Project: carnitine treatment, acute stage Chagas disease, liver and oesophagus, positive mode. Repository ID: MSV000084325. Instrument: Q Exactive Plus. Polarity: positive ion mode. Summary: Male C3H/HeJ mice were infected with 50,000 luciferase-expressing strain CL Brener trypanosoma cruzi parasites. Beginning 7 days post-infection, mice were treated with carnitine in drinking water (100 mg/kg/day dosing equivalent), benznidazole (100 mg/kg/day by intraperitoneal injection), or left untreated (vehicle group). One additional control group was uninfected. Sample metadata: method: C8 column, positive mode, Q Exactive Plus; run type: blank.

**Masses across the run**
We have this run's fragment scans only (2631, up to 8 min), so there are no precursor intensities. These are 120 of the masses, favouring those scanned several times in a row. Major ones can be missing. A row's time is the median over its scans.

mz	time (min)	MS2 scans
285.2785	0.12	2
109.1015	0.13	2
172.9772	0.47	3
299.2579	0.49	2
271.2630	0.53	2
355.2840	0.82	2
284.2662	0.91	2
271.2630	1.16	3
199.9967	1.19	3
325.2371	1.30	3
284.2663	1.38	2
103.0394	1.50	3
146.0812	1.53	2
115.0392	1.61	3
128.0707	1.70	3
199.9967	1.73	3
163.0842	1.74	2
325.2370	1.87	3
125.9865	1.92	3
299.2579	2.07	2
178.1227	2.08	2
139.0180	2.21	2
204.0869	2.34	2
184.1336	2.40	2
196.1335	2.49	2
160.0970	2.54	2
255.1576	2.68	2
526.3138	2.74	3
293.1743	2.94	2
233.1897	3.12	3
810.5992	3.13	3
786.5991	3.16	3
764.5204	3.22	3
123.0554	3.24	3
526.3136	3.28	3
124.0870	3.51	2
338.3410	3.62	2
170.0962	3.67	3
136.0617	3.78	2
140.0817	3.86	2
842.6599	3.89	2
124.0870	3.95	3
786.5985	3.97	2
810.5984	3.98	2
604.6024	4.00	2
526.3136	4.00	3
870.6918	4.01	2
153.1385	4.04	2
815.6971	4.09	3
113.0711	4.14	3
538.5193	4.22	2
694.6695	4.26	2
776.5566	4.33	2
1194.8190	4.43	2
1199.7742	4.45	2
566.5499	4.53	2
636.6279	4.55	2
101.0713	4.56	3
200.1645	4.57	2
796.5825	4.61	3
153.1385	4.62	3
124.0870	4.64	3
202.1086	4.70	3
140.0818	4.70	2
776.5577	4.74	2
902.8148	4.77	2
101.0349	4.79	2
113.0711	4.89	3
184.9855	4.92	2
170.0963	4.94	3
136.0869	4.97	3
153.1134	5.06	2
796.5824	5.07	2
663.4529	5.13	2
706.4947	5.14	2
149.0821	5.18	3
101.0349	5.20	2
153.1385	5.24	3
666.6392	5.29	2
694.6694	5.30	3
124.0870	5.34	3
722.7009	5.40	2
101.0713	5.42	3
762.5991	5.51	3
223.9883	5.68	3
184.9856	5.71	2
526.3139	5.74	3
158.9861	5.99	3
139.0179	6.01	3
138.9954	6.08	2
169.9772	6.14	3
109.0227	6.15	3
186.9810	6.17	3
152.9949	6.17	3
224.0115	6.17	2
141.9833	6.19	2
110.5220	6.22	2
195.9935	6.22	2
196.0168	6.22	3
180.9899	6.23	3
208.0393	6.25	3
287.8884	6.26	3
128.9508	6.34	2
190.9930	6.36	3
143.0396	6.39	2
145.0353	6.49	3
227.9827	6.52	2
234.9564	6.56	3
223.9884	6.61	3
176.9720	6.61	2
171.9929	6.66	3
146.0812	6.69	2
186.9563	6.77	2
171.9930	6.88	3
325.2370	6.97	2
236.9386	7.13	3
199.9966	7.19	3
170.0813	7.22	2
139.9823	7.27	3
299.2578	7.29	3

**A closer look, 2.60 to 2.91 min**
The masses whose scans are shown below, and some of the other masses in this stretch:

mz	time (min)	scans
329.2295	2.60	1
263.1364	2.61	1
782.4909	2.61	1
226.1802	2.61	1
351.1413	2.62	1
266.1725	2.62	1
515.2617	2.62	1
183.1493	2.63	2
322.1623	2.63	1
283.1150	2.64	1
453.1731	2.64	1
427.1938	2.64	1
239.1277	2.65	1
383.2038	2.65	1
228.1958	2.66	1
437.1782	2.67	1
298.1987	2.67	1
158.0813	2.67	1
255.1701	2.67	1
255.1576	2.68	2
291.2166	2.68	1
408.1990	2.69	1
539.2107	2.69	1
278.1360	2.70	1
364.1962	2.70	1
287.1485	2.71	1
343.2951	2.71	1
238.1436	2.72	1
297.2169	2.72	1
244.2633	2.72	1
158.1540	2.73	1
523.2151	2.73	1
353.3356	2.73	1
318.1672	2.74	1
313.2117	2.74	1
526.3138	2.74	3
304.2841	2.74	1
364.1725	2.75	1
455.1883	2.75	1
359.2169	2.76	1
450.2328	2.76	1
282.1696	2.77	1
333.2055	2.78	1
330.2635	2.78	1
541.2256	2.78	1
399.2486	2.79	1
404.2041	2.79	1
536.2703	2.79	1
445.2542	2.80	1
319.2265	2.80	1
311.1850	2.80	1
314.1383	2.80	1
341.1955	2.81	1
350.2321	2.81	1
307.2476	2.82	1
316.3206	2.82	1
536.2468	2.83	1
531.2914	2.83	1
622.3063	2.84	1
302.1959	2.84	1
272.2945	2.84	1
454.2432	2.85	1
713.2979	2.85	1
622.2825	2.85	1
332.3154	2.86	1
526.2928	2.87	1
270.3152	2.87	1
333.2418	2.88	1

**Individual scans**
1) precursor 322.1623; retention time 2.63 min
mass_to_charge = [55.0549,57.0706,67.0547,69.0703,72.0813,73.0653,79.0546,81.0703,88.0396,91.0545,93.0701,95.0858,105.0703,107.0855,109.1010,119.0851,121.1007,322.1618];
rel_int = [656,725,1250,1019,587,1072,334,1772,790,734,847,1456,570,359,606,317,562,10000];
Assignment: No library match. No formula scored well. By mass alone: 109.1010 C8H13+, 107.0855 C8H11+, 105.0703 C8H9+, 95.0858 C7H11+, 93.0701 C7H9+, 91.0545 C7H7+, 88.0396 C3H6NO2+, 81.0703 C6H9+, 79.0546 C6H7+, 73.0653 C4H9O+, 72.0813 C4H10N+, 69.0703 C5H9+, 67.0547 C5H7+, 57.0706 C4H9+, 55.0549 C4H7+.

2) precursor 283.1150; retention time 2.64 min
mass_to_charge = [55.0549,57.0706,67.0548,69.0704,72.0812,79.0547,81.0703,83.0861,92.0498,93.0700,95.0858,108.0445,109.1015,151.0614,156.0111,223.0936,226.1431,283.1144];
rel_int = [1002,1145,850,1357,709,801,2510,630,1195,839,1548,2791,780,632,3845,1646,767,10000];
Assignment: Best ion formula, uncertain: C12H20NaO6+. This ion alone may not settle the call. Estimated probability 0.70.
Fragment ions:
- m/z 55.0549 C4H7+
- m/z 57.0706 C4H9+
- m/z 67.0548 C5H7+
- m/z 69.0704 C5H9+
- m/z 79.0547 C6H7+
- m/z 81.0703 C6H9+
- m/z 83.0861 C6H11+
- m/z 93.0700 C7H9+
- m/z 95.0858 C7H11+
- m/z 109.1015 C8H13+
- m/z 223.0936 C10H16NaO4+
- m/z 283.1144 C12H20NaO6+ precursor

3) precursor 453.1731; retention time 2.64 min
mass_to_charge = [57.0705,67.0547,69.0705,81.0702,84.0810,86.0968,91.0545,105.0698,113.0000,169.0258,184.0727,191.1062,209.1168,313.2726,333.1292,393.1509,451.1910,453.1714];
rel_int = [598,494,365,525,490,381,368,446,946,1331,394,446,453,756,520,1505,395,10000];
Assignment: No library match. No formula scored well. By mass alone: 105.0698 C8H9+, 91.0545 C7H7+, 86.0968 C5H12N+, 84.0810 C5H10N+, 81.0702 C6H9+, 69.0705 C5H9+, 67.0547 C5H7+, 57.0705 C4H9+.

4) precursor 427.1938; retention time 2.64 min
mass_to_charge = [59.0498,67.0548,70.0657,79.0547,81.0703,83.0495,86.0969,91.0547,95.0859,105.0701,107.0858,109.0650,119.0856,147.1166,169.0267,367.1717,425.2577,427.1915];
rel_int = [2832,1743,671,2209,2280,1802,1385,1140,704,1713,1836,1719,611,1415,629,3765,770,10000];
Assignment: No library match. No formula scored well. By mass alone: 147.1166 C11H15+, 119.0856 C9H11+, 109.0650 C7H9O+, 107.0858 C8H11+, 105.0701 C8H9+, 95.0859 C7H11+, 91.0547 C7H7+, 86.0969 C5H12N+, 83.0495 C5H7O+, 81.0703 C6H9+, 79.0547 C6H7+, 70.0657 C4H8N+, 67.0548 C5H7+, 59.0498 C3H7O+.

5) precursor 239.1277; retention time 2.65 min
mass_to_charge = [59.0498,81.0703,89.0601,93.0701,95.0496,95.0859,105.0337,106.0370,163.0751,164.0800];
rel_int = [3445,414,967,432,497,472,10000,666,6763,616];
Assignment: Ion C13H19O4+, likely [M+H]+ of C13H18O4; structure open. Estimated probability 0.95.
Fragment ions:
- m/z 59.0498 C3H7O+
- m/z 81.0703 C6H9+
- m/z 89.0601 C4H9O2+
- m/z 93.0701 C7H9+
- m/z 95.0496 C6H7O+
- m/z 95.0859 C7H11+
- m/z 105.0337 C7H5O+
- m/z 163.0751 C10H11O2+
Ranked candidates for C13H18O4 [M+H]+:
- 2-[2-(2-methoxyethoxy)ethoxy]-1-phenylethanone, COCCOCCOCC(=O)c1ccccc1 (14%)
- 1-(2-hydroxypropoxy)propan-2-yl benzoate, CC(O)COCC(C)OC(=O)c1ccccc1 (9%)
- other (77%)

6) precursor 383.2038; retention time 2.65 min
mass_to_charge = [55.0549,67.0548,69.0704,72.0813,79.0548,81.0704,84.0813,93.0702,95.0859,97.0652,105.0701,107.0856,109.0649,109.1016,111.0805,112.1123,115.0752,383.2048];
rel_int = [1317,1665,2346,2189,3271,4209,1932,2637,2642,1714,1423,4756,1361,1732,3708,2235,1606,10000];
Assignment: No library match. No formula scored well. By mass alone: 112.1123 C7H14N+, 111.0805 C7H11O+, 109.1016 C8H13+, 109.0649 C7H9O+, 107.0856 C8H11+, 105.0701 C8H9+, 97.0652 C6H9O+, 95.0859 C7H11+, 93.0702 C7H9+, 84.0813 C5H10N+, 81.0704 C6H9+, 79.0548 C6H7+, 72.0813 C4H10N+, 69.0704 C5H9+, 67.0548 C5H7+, 55.0549 C4H7+.

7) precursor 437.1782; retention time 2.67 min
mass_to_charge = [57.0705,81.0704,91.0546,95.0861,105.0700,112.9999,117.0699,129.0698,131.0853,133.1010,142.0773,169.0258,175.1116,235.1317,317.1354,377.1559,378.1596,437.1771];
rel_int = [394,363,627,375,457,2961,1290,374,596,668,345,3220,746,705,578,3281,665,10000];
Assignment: Ion C20H30NaO9+, likely [M+Na]+ of C20H30O9; structure open. Estimated probability 0.97.
Fragment ions:
- m/z 57.0705 C4H9+
- m/z 81.0704 C6H9+
- m/z 91.0546 C7H7+
- m/z 95.0861 C7H11+
- m/z 105.0700 C8H9+
- m/z 117.0699 C9H9+
- m/z 129.0698 C10H9+
- m/z 131.0853 C10H11+
- m/z 133.1010 C10H13+
- m/z 142.0773 C11H10+•
- m/z 169.0258 C9H6NaO2+
- m/z 175.1116 C12H15O+
- m/z 235.1317 C12H20NaO3+
- m/z 317.1354 C16H22NaO5+
- m/z 437.1771 C20H30NaO9+ precursor
Ranked candidates for C20H30O9 [M+Na]+:
- C=C(CCOC(C)=O)CC1CC(OC(C)=O)C(OC(C)=O)C(CCOC(C)=O)O1 (13%)
- C=CC(CC(COC(C)=O)OC(C)=O)OC(C=C)CC(COC(C)=O)OC(C)=O (6%)
- CC(=O)OC(C)CC(CC(CC1CC2CC(CC(=O)O2)O1)OC(C)=O)OC(C)=O (in silico) (5%)
- other (76%)

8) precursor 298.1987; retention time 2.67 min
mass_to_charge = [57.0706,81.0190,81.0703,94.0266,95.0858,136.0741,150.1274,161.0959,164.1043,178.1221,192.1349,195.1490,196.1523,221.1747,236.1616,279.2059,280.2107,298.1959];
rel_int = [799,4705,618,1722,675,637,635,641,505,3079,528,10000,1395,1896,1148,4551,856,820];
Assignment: Best ion formula, uncertain: C14H29NNaO4+. This ion alone may not settle the call.

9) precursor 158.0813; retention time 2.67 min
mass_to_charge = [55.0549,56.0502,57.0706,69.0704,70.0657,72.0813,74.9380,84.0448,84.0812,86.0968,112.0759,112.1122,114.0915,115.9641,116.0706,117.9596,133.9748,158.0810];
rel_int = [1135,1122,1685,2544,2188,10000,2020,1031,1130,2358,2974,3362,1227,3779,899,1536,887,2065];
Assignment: Ion C7H12NO3+, likely [M+H]+ of C7H11NO3; structure open. Estimated probability 0.79.
Fragment ions:
- m/z 55.0549 C4H7+
- m/z 56.0502 C3H6N+
- m/z 57.0706 C4H9+
- m/z 69.0704 C5H9+
- m/z 70.0657 C4H8N+
- m/z 72.0813 C4H10N+
- m/z 84.0448 C4H6NO+
- m/z 84.0812 C5H10N+
- m/z 86.0968 C5H12N+
- m/z 112.0759 C6H10NO+
- m/z 114.0915 C6H12NO+
- m/z 116.0706 C5H10NO2+
- m/z 158.0810 C7H12NO3+ precursor

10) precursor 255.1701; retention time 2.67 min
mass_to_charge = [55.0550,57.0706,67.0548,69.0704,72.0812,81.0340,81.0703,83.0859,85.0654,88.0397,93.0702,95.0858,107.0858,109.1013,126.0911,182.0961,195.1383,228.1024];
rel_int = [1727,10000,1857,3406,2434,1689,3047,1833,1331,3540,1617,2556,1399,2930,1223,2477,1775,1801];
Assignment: Ion formula C13H23N2O3+; adduct and structure open. This ion alone may not settle the call. Estimated probability 0.92.
Fragment ions:
- m/z 55.0550 C4H7+
- m/z 57.0706 C4H9+
- m/z 67.0548 C5H7+
- m/z 69.0704 C5H9+
- m/z 72.0812 C4H10N+
- m/z 81.0340 C5H5O+
- m/z 81.0703 C6H9+
- m/z 83.0859 C6H11+
- m/z 85.0654 C5H9O+
- m/z 88.0397 C3H6NO2+
- m/z 93.0702 C7H9+
- m/z 95.0858 C7H11+
- m/z 107.0858 C8H11+
- m/z 109.1013 C8H13+
- m/z 126.0911 C7H12NO+
- m/z 195.1383 C12H19O2+

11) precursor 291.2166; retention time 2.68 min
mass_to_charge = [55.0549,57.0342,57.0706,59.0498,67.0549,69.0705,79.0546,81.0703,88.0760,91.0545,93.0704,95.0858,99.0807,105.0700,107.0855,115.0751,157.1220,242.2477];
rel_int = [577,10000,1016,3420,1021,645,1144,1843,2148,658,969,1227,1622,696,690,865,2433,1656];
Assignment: Ion C15H31O5+, likely [M+H]+ of C15H30O5; structure open. Estimated probability 0.81.
Fragment ions:
- m/z 55.0549 C4H7+
- m/z 57.0342 C3H5O+
- m/z 57.0706 C4H9+
- m/z 59.0498 C3H7O+
- m/z 67.0549 C5H7+
- m/z 69.0705 C5H9+
- m/z 79.0546 C6H7+
- m/z 81.0703 C6H9+
- m/z 91.0545 C7H7+
- m/z 93.0704 C7H9+
- m/z 95.0858 C7H11+
- m/z 99.0807 C6H11O+
- m/z 105.0700 C8H9+
- m/z 107.0855 C8H11+
- m/z 115.0751 C6H11O2+
- m/z 157.1220 C9H17O2+
Ranked candidates for C15H30O5 [M+H]+:
- C=CCOCC(C)OCC(C)OCC(C)OCC(C)O (38%)
- 2-[2-[2-(2-prop-2-enoxypropoxy)propoxy]propoxy]propan-1-ol, C=CCOC(C)COC(C)COC(C)COC(C)CO (23%)
- C=CCOCC(CC)(CO)COCC(CC)(CO)CO (3%)
- other (36%)

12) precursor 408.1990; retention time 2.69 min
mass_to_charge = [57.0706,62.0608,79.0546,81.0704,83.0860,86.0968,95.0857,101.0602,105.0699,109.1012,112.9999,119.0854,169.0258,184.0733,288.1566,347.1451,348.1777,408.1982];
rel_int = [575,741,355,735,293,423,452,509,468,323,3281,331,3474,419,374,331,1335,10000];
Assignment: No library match. Tentative formulas, best first: C19H31NNaO7+ 0.22. By mass alone: 119.0854 C9H11+, 109.1012 C8H13+, 105.0699 C8H9+, 101.0602 C5H9O2+, 95.0857 C7H11+, 86.0968 C5H12N+, 83.0860 C6H11+, 81.0704 C6H9+, 79.0546 C6H7+, 62.0608 C2H8NO+, 57.0706 C4H9+.

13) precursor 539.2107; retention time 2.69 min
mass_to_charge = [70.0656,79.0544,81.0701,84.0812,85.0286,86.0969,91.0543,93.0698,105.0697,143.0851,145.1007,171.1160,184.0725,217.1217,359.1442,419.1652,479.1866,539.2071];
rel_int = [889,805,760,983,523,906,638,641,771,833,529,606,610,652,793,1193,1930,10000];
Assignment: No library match. No formula scored well. By mass alone: 105.0697 C8H9+, 93.0698 C7H9+, 91.0543 C7H7+, 86.0969 C5H12N+, 85.0286 C4H5O2+, 84.0812 C5H10N+, 81.0701 C6H9+, 79.0544 C6H7+, 70.0656 C4H8N+.

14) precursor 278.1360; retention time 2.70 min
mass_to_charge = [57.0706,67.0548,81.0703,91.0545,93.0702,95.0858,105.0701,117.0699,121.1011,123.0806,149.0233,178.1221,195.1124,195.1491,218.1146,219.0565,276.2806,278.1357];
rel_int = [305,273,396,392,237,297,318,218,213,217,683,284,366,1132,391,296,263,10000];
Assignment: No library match. No formula scored well. Neutral losses: C2H4O2 to 218.1146. By mass alone: 123.0806 C8H11O+, 121.1011 C9H13+, 105.0701 C8H9+, 95.0858 C7H11+, 93.0702 C7H9+, 91.0545 C7H7+, 81.0703 C6H9+, 67.0548 C5H7+, 57.0706 C4H9+.

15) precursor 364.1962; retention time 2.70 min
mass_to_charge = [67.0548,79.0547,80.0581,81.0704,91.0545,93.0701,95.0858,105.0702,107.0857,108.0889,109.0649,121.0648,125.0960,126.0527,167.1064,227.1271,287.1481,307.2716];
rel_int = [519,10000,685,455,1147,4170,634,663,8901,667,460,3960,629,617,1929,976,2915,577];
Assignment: Ion C16H30NO8+, likely [M+NH4]+ of C16H26O8; structure open. Estimated probability 0.96. Likely class: Carboxylic acids and derivatives.
Fragment ions:
- m/z 67.0548 C5H7+
- m/z 79.0547 C6H7+
- m/z 81.0704 C6H9+
- m/z 91.0545 C7H7+
- m/z 93.0701 C7H9+
- m/z 95.0858 C7H11+
- m/z 105.0702 C8H9+
- m/z 107.0857 C8H11+
- m/z 109.0649 C7H9O+
- m/z 121.0648 C8H9O+
- m/z 125.0960 C8H13O+
- m/z 167.1064 C10H15O2+
Ranked candidates for C16H26O8 [M+NH4]+:
- 3,6,8-triacetyloxyoctyl acetate, CC(=O)OCCC(CCC(CCOC(C)=O)OC(C)=O)OC(C)=O (17%)
- [6-acetyloxy-2,5-bis(acetyloxymethyl)hexyl] acetate, CC(=O)OCC(CCC(COC(C)=O)COC(C)=O)COC(C)=O (9%)
- 2,7,8-triacetyloxyoctyl acetate, CC(=O)OCC(CCCCC(COC(C)=O)OC(C)=O)OC(C)=O (8%)
- (3,5,6-triacetyloxy-2-methylheptyl) acetate, CC(=O)OCC(C)C(CC(OC(C)=O)C(C)OC(C)=O)OC(C)=O (8%)
- other (58%)

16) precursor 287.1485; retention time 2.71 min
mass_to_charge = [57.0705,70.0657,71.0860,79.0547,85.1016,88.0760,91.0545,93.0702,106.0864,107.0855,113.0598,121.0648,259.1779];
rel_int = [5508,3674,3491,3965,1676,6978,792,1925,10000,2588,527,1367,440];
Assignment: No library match. No formula scored well. Neutral losses: C6H12O6 to 107.0855. By mass alone: 121.0648 C8H9O+, 113.0598 C6H9O2+, 107.0855 C8H11+, 106.0864 C4H12NO2+, 93.0702 C7H9+, 91.0545 C7H7+, 88.0760 C4H10NO+, 85.1016 C6H13+, 79.0547 C6H7+, 71.0860 C5H11+, 70.0657 C4H8N+, 57.0705 C4H9+.

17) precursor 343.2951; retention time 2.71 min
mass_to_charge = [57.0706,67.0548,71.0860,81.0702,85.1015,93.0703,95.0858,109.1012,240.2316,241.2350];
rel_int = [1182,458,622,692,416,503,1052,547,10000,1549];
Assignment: Ion formula C19H39N2O3+; adduct and structure open.

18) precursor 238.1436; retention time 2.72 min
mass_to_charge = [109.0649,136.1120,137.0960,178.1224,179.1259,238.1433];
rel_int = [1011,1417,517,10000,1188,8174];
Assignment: Ion C13H20NO3+, likely [M+H]+ of C13H19NO3; structure open. Estimated probability 0.87.
Fragment ions:
- m/z 109.0649 C7H9O+
- m/z 136.1120 C9H14N+
- m/z 137.0960 C9H13O+
- m/z 178.1224 C11H16NO+
- m/z 238.1433 C13H20NO3+ precursor

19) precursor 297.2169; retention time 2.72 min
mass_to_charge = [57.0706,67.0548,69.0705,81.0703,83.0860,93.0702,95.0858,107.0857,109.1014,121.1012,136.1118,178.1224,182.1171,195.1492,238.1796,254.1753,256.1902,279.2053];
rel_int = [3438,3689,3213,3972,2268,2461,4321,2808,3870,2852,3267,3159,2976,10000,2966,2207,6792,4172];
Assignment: Best ion formula, uncertain: C16H29N2O3+. Estimated probability 0.55.
Fragment ions:
- m/z 57.0706 C4H9+
- m/z 67.0548 C5H7+
- m/z 69.0705 C5H9+
- m/z 81.0703 C6H9+
- m/z 83.0860 C6H11+
- m/z 93.0702 C7H9+
- m/z 95.0858 C7H11+
- m/z 107.0857 C8H11+
- m/z 109.1014 C8H13+
- m/z 121.1012 C9H13+
- m/z 136.1118 C9H14N+
- m/z 178.1224 C11H16NO+
- m/z 182.1171 C10H16NO2+
- m/z 195.1492 C11H19N2O+
- m/z 254.1753 C14H24NO3+

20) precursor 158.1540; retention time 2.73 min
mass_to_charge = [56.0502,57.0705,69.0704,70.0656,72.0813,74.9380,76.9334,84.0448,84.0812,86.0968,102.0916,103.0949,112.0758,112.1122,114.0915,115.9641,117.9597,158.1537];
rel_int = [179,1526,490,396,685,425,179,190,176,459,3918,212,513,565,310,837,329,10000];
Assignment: Ion C9H20NO+, likely [M+H]+ of C9H19NO; structure open. Estimated probability 0.72.
Fragment ions:
- m/z 56.0502 C3H6N+
- m/z 57.0705 C4H9+
- m/z 69.0704 C5H9+
- m/z 70.0656 C4H8N+
- m/z 72.0813 C4H10N+
- m/z 84.0812 C5H10N+
- m/z 86.0968 C5H12N+
- m/z 102.0916 C5H12NO+
- m/z 112.1122 C7H14N+
- m/z 114.0915 C6H12NO+
- m/z 158.1537 C9H20NO+ precursor

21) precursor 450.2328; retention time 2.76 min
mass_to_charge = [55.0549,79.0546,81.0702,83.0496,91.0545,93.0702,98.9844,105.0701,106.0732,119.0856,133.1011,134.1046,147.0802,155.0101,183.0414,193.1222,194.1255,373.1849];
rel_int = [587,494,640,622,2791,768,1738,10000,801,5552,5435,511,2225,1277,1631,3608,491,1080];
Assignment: Ion C20H36NO10+, likely [M+NH4]+ of C20H32O10; structure open. Estimated probability 0.93. Likely class: Carboxylic acids and derivatives.
Fragment ions:
- m/z 55.0549 C4H7+
- m/z 79.0546 C6H7+
- m/z 81.0702 C6H9+
- m/z 83.0496 C5H7O+
- m/z 91.0545 C7H7+
- m/z 93.0702 C7H9+
- m/z 105.0701 C8H9+
- m/z 119.0856 C9H11+
- m/z 133.1011 C10H13+
- m/z 147.0802 C10H11O+
- m/z 193.1222 C12H17O2+
- m/z 373.1849 C18H29O8+
Ranked candidates for C20H32O10 [M+NH4]+:
- 5,6,7,8-tetraacetyloxydodecanoic acid, CCCCC(OC(C)=O)C(OC(C)=O)C(OC(C)=O)C(CCCC(=O)O)OC(C)=O (8%)
- CC(=O)OCCC(CC(CC(CC(C)OC(C)=O)OC(C)=O)OC(C)=O)OC(C)=O (in silico) (4%)
- other (88%)

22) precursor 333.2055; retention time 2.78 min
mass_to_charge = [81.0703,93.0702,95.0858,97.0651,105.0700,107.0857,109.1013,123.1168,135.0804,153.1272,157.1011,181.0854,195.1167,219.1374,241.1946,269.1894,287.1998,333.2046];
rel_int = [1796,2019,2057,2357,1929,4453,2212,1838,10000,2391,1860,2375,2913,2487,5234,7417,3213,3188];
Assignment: Ion formula C20H29O4+; adduct and structure open. Estimated probability 1.00.
Fragment ions:
- m/z 81.0703 C6H9+
- m/z 93.0702 C7H9+
- m/z 95.0858 C7H11+
- m/z 97.0651 C6H9O+
- m/z 105.0700 C8H9+
- m/z 107.0857 C8H11+
- m/z 109.1013 C8H13+
- m/z 123.1168 C9H15+
- m/z 135.0804 C9H11O+
- m/z 153.1272 C10H17O+
- m/z 157.1011 C12H13+
- m/z 181.0854 C10H13O3+
- m/z 241.1946 C18H25+
- m/z 269.1894 C19H25O+
- m/z 333.2046 C20H29O4+ precursor

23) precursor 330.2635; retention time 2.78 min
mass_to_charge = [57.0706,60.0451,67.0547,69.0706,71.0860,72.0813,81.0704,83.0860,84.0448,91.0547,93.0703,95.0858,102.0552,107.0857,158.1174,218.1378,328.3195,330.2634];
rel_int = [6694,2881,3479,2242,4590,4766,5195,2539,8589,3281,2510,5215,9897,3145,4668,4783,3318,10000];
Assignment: Ion formula C18H36NO4+; adduct and structure open. Estimated probability 0.97.
Fragment ions:
- m/z 57.0706 C4H9+
- m/z 60.0451 C2H6NO+
- m/z 67.0547 C5H7+
- m/z 69.0706 C5H9+
- m/z 71.0860 C5H11+
- m/z 72.0813 C4H10N+
- m/z 81.0704 C6H9+
- m/z 83.0860 C6H11+
- m/z 84.0448 C4H6NO+
- m/z 91.0547 C7H7+
- m/z 93.0703 C7H9+
- m/z 95.0858 C7H11+
- m/z 102.0552 C4H8NO2+
- m/z 107.0857 C8H11+
- m/z 158.1174 C8H16NO2+
- m/z 330.2634 C18H36NO4+ precursor
Ranked candidates for C18H35NO4 [M+H]+:
- 2-(tridecylamino)pentanedioic acid, CCCCCCCCCCCCCNC(CCC(=O)O)C(=O)O (7%)
- other (93%)

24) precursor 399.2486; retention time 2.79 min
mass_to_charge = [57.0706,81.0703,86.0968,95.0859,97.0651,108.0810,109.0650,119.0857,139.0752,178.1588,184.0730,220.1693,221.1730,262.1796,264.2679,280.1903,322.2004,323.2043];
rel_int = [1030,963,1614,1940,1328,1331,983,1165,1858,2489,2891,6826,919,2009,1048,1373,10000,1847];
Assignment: Best ion formula, uncertain: C20H35N2O6+. Estimated probability 0.69.
Fragment ions:
- m/z 57.0706 C4H9+
- m/z 81.0703 C6H9+
- m/z 86.0968 C5H12N+
- m/z 95.0859 C7H11+
- m/z 97.0651 C6H9O+
- m/z 108.0810 C7H10N+
- m/z 109.0650 C7H9O+
- m/z 119.0857 C9H11+
- m/z 139.0752 C8H11O2+
- m/z 178.1588 C12H20N+
- m/z 220.1693 C14H22NO+
- m/z 262.1796 C16H24NO2+
- m/z 280.1903 C16H26NO3+

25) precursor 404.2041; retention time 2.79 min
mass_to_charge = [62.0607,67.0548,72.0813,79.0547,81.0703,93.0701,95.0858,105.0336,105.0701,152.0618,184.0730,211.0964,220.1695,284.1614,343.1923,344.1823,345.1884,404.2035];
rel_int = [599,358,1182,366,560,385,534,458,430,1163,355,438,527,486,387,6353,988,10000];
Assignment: Ion C20H31NNaO6+, likely [M+Na]+ of C20H31NO6; structure open.

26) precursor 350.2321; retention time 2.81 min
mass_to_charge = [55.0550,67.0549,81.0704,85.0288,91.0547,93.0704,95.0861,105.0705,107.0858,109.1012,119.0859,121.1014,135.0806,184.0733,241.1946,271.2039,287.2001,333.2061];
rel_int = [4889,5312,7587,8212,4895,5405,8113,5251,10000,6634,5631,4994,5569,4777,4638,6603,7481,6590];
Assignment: Formula only (level 4): ion C20H32NO4+; adduct uncertain.
Fragment ions:
- m/z 55.0550 C4H7+
- m/z 67.0549 C5H7+
- m/z 81.0704 C6H9+
- m/z 85.0288 C4H5O2+
- m/z 91.0547 C7H7+
- m/z 93.0704 C7H9+
- m/z 95.0861 C7H11+
- m/z 105.0705 C8H9+
- m/z 107.0858 C8H11+
- m/z 109.1012 C8H13+
- m/z 119.0859 C9H11+
- m/z 121.1014 C9H13+
- m/z 135.0806 C9H11O+
- m/z 241.1946 C18H25+
- m/z 287.2001 C19H27O2+
- m/z 333.2061 C20H29O4+

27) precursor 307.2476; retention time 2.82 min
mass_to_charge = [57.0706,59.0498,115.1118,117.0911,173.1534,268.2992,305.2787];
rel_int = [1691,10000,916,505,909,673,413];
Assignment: Ion C16H35O5+, likely [M+H]+ of C16H34O5; structure open. Estimated probability 0.96. Likely class: Organooxygen compounds.
Fragment ions:
- m/z 57.0706 C4H9+
- m/z 59.0498 C3H7O+
- m/z 115.1118 C7H15O+
- m/z 117.0911 C6H13O2+
- m/z 173.1534 C10H21O2+

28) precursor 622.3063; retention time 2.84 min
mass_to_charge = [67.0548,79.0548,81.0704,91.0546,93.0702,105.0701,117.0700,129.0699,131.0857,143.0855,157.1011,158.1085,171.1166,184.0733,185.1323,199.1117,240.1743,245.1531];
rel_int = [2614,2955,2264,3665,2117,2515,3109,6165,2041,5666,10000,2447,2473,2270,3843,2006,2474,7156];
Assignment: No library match. Tentative formulas, best first: C28H48NO14+ 0.79. Under C28H48NO14+: assigned ions: 245.1531 C16H21O2+, 240.1743 C17H22N+, 199.1117 C14H15O+, 185.1323 C14H17+, 171.1166 C13H15+, 157.1011 C12H13+, 143.0855 C11H11+, 131.0857 C10H11+, 129.0699 C10H9+, 117.0700 C9H9+, 105.0701 C8H9+, 93.0702 C7H9+, 91.0546 C7H7+, 81.0704 C6H9+, 79.0548 C6H7+, 67.0548 C5H7+.

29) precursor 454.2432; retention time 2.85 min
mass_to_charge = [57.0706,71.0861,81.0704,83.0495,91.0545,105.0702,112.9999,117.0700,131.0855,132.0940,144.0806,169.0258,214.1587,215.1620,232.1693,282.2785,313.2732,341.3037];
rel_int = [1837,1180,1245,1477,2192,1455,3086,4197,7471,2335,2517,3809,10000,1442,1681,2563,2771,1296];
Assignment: Best ion formula, uncertain: C23H36NO8+. Estimated probability 0.55.
Fragment ions:
- m/z 57.0706 C4H9+
- m/z 71.0861 C5H11+
- m/z 81.0704 C6H9+
- m/z 83.0495 C5H7O+
- m/z 91.0545 C7H7+
- m/z 105.0702 C8H9+
- m/z 117.0700 C9H9+
- m/z 131.0855 C10H11+
- m/z 132.0940 C10H12+•
- m/z 214.1587 C15H20N+
- m/z 232.1693 C15H22NO+

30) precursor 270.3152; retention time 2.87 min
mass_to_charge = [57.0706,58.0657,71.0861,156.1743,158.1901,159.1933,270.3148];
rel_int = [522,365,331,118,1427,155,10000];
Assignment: Ion C18H40N+, likely [M]+ of C18H40N; structure open. Estimated probability 0.89. Likely class: Organonitrogen compounds.
Fragment ions:
- m/z 57.0706 C4H9+
- m/z 58.0657 C3H8N+
- m/z 71.0861 C5H11+
- m/z 156.1743 C10H22N+
- m/z 158.1901 C10H24N+
- m/z 270.3148 C18H40N+ precursor
Ranked candidates for C18H40N [M]+:
- Dimethyldioctylammonium, CCCCCCCC[N+](C)(C)CCCCCCCC (29%)
- other (71%)

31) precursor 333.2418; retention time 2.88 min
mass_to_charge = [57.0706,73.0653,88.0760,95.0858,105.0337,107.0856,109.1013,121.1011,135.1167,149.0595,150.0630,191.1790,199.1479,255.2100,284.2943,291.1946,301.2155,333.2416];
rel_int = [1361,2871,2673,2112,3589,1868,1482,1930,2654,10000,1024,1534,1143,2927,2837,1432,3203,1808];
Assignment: Ion C21H33O3+, likely [M+H]+ of C21H32O3; structure open. Estimated probability 0.70.
Fragment ions:
- m/z 57.0706 C4H9+
- m/z 73.0653 C4H9O+
- m/z 95.0858 C7H11+
- m/z 105.0337 C7H5O+
- m/z 107.0856 C8H11+
- m/z 109.1013 C8H13+
- m/z 121.1011 C9H13+
- m/z 135.1167 C10H15+
- m/z 149.0595 C9H9O2+
- m/z 191.1790 C14H23+
- m/z 199.1479 C15H19+
- m/z 333.2416 C21H33O3+ precursor
Ranked candidates for C21H32O3 [M+H]+:
- COC(=O)C1(C)CCCC2(C)C3CCC4(C(C)C)OC4C3=CCC12 (7%)
- COC(C)(C)C1=CC2=CCC3C(C)(C(=O)O)CCCC3(C)C2CC1 (3%)
- other (90%)

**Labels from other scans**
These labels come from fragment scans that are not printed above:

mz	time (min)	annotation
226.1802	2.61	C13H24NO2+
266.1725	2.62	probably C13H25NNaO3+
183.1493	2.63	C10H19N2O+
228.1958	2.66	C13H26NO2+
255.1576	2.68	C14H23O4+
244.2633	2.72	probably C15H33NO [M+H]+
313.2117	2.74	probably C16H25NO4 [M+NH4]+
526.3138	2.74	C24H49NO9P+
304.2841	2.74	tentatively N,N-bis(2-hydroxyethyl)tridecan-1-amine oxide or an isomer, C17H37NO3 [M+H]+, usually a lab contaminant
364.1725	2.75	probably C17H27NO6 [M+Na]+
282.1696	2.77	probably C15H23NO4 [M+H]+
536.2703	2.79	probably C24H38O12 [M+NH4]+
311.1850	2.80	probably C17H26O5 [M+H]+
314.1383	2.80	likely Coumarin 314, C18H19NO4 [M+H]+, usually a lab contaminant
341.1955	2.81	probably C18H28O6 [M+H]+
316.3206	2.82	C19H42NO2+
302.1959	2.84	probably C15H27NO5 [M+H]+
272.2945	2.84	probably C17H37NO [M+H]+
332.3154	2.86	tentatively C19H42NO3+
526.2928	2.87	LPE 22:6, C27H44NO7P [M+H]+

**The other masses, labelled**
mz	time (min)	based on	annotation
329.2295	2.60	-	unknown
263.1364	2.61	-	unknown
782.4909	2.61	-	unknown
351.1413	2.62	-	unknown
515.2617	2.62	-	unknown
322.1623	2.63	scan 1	unknown
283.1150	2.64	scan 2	tentatively C12H20NaO6+
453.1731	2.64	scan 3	unknown
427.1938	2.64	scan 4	unknown
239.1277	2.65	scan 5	probably C13H18O4 [M+H]+
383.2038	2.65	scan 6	unknown
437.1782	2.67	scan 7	probably C20H30O9 [M+Na]+
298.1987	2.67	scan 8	tentatively C14H29NNaO4+
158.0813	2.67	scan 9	probably C7H11NO3 [M+H]+
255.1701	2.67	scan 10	probably C13H23N2O3+
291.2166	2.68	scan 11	probably C15H30O5 [M+H]+
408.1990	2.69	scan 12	unknown
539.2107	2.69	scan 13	unknown
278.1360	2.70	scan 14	unknown
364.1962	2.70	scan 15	probably C16H26O8 [M+NH4]+
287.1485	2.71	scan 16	unknown
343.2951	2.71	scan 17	probably C19H39N2O3+
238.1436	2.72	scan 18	probably C13H19NO3 [M+H]+
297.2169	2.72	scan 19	tentatively C16H29N2O3+
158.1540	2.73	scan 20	probably C9H19NO [M+H]+
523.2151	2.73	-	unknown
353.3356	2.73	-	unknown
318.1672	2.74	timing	probably [M+Na]+ of the molecule that gives 313.2117 (C16H25NO4)
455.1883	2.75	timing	probably [M+Na]+ of the molecule that gives 450.2328 (C20H32O10)
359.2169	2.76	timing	probably [M+NH4]+ of the molecule that gives 364.1725 (C17H27NO6)
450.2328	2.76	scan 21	probably C20H32O10 [M+NH4]+
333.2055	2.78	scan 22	C20H29O4+
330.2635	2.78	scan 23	C18H36NO4+
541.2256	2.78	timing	probably [M+Na]+ of the molecule that gives 536.2703 (C24H38O12)
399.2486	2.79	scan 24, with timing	probably [M+NH4]+ of the molecule that gives 404.2041 (C20H31NO6)
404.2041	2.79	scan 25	probably C20H31NO6 [M+Na]+
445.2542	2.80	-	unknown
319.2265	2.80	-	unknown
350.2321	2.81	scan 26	C20H32NO4+
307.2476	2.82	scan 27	probably C16H34O5 [M+H]+
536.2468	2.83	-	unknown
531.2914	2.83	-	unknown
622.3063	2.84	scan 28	unknown
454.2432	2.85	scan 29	tentatively C23H36NO8+
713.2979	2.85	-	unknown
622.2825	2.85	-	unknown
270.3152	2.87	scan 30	probably C18H40N [M]+
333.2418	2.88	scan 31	probably C21H32O3 [M+H]+

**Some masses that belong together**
- At 2.74 min, 2 masses probably come from one molecule, C16H25NO4: 313.2117 [M+NH4]+ and 318.1672 [M+Na]+.
- At 2.75 min, 2 masses probably come from one molecule, C17H27NO6: 364.1725 [M+Na]+ and 359.2169 [M+NH4]+.
- At 2.76 min, 2 masses probably come from one molecule, C20H32O10: 450.2328 [M+NH4]+ and 455.1883 [M+Na]+.
- At 2.79 min, 2 masses probably come from one molecule, C20H31NO6: 404.2041 [M+Na]+ and 399.2486 [M+NH4]+.
- At 2.79 min, 2 masses probably come from one molecule, C24H38O12: 536.2703 [M+NH4]+ and 541.2256 [M+Na]+.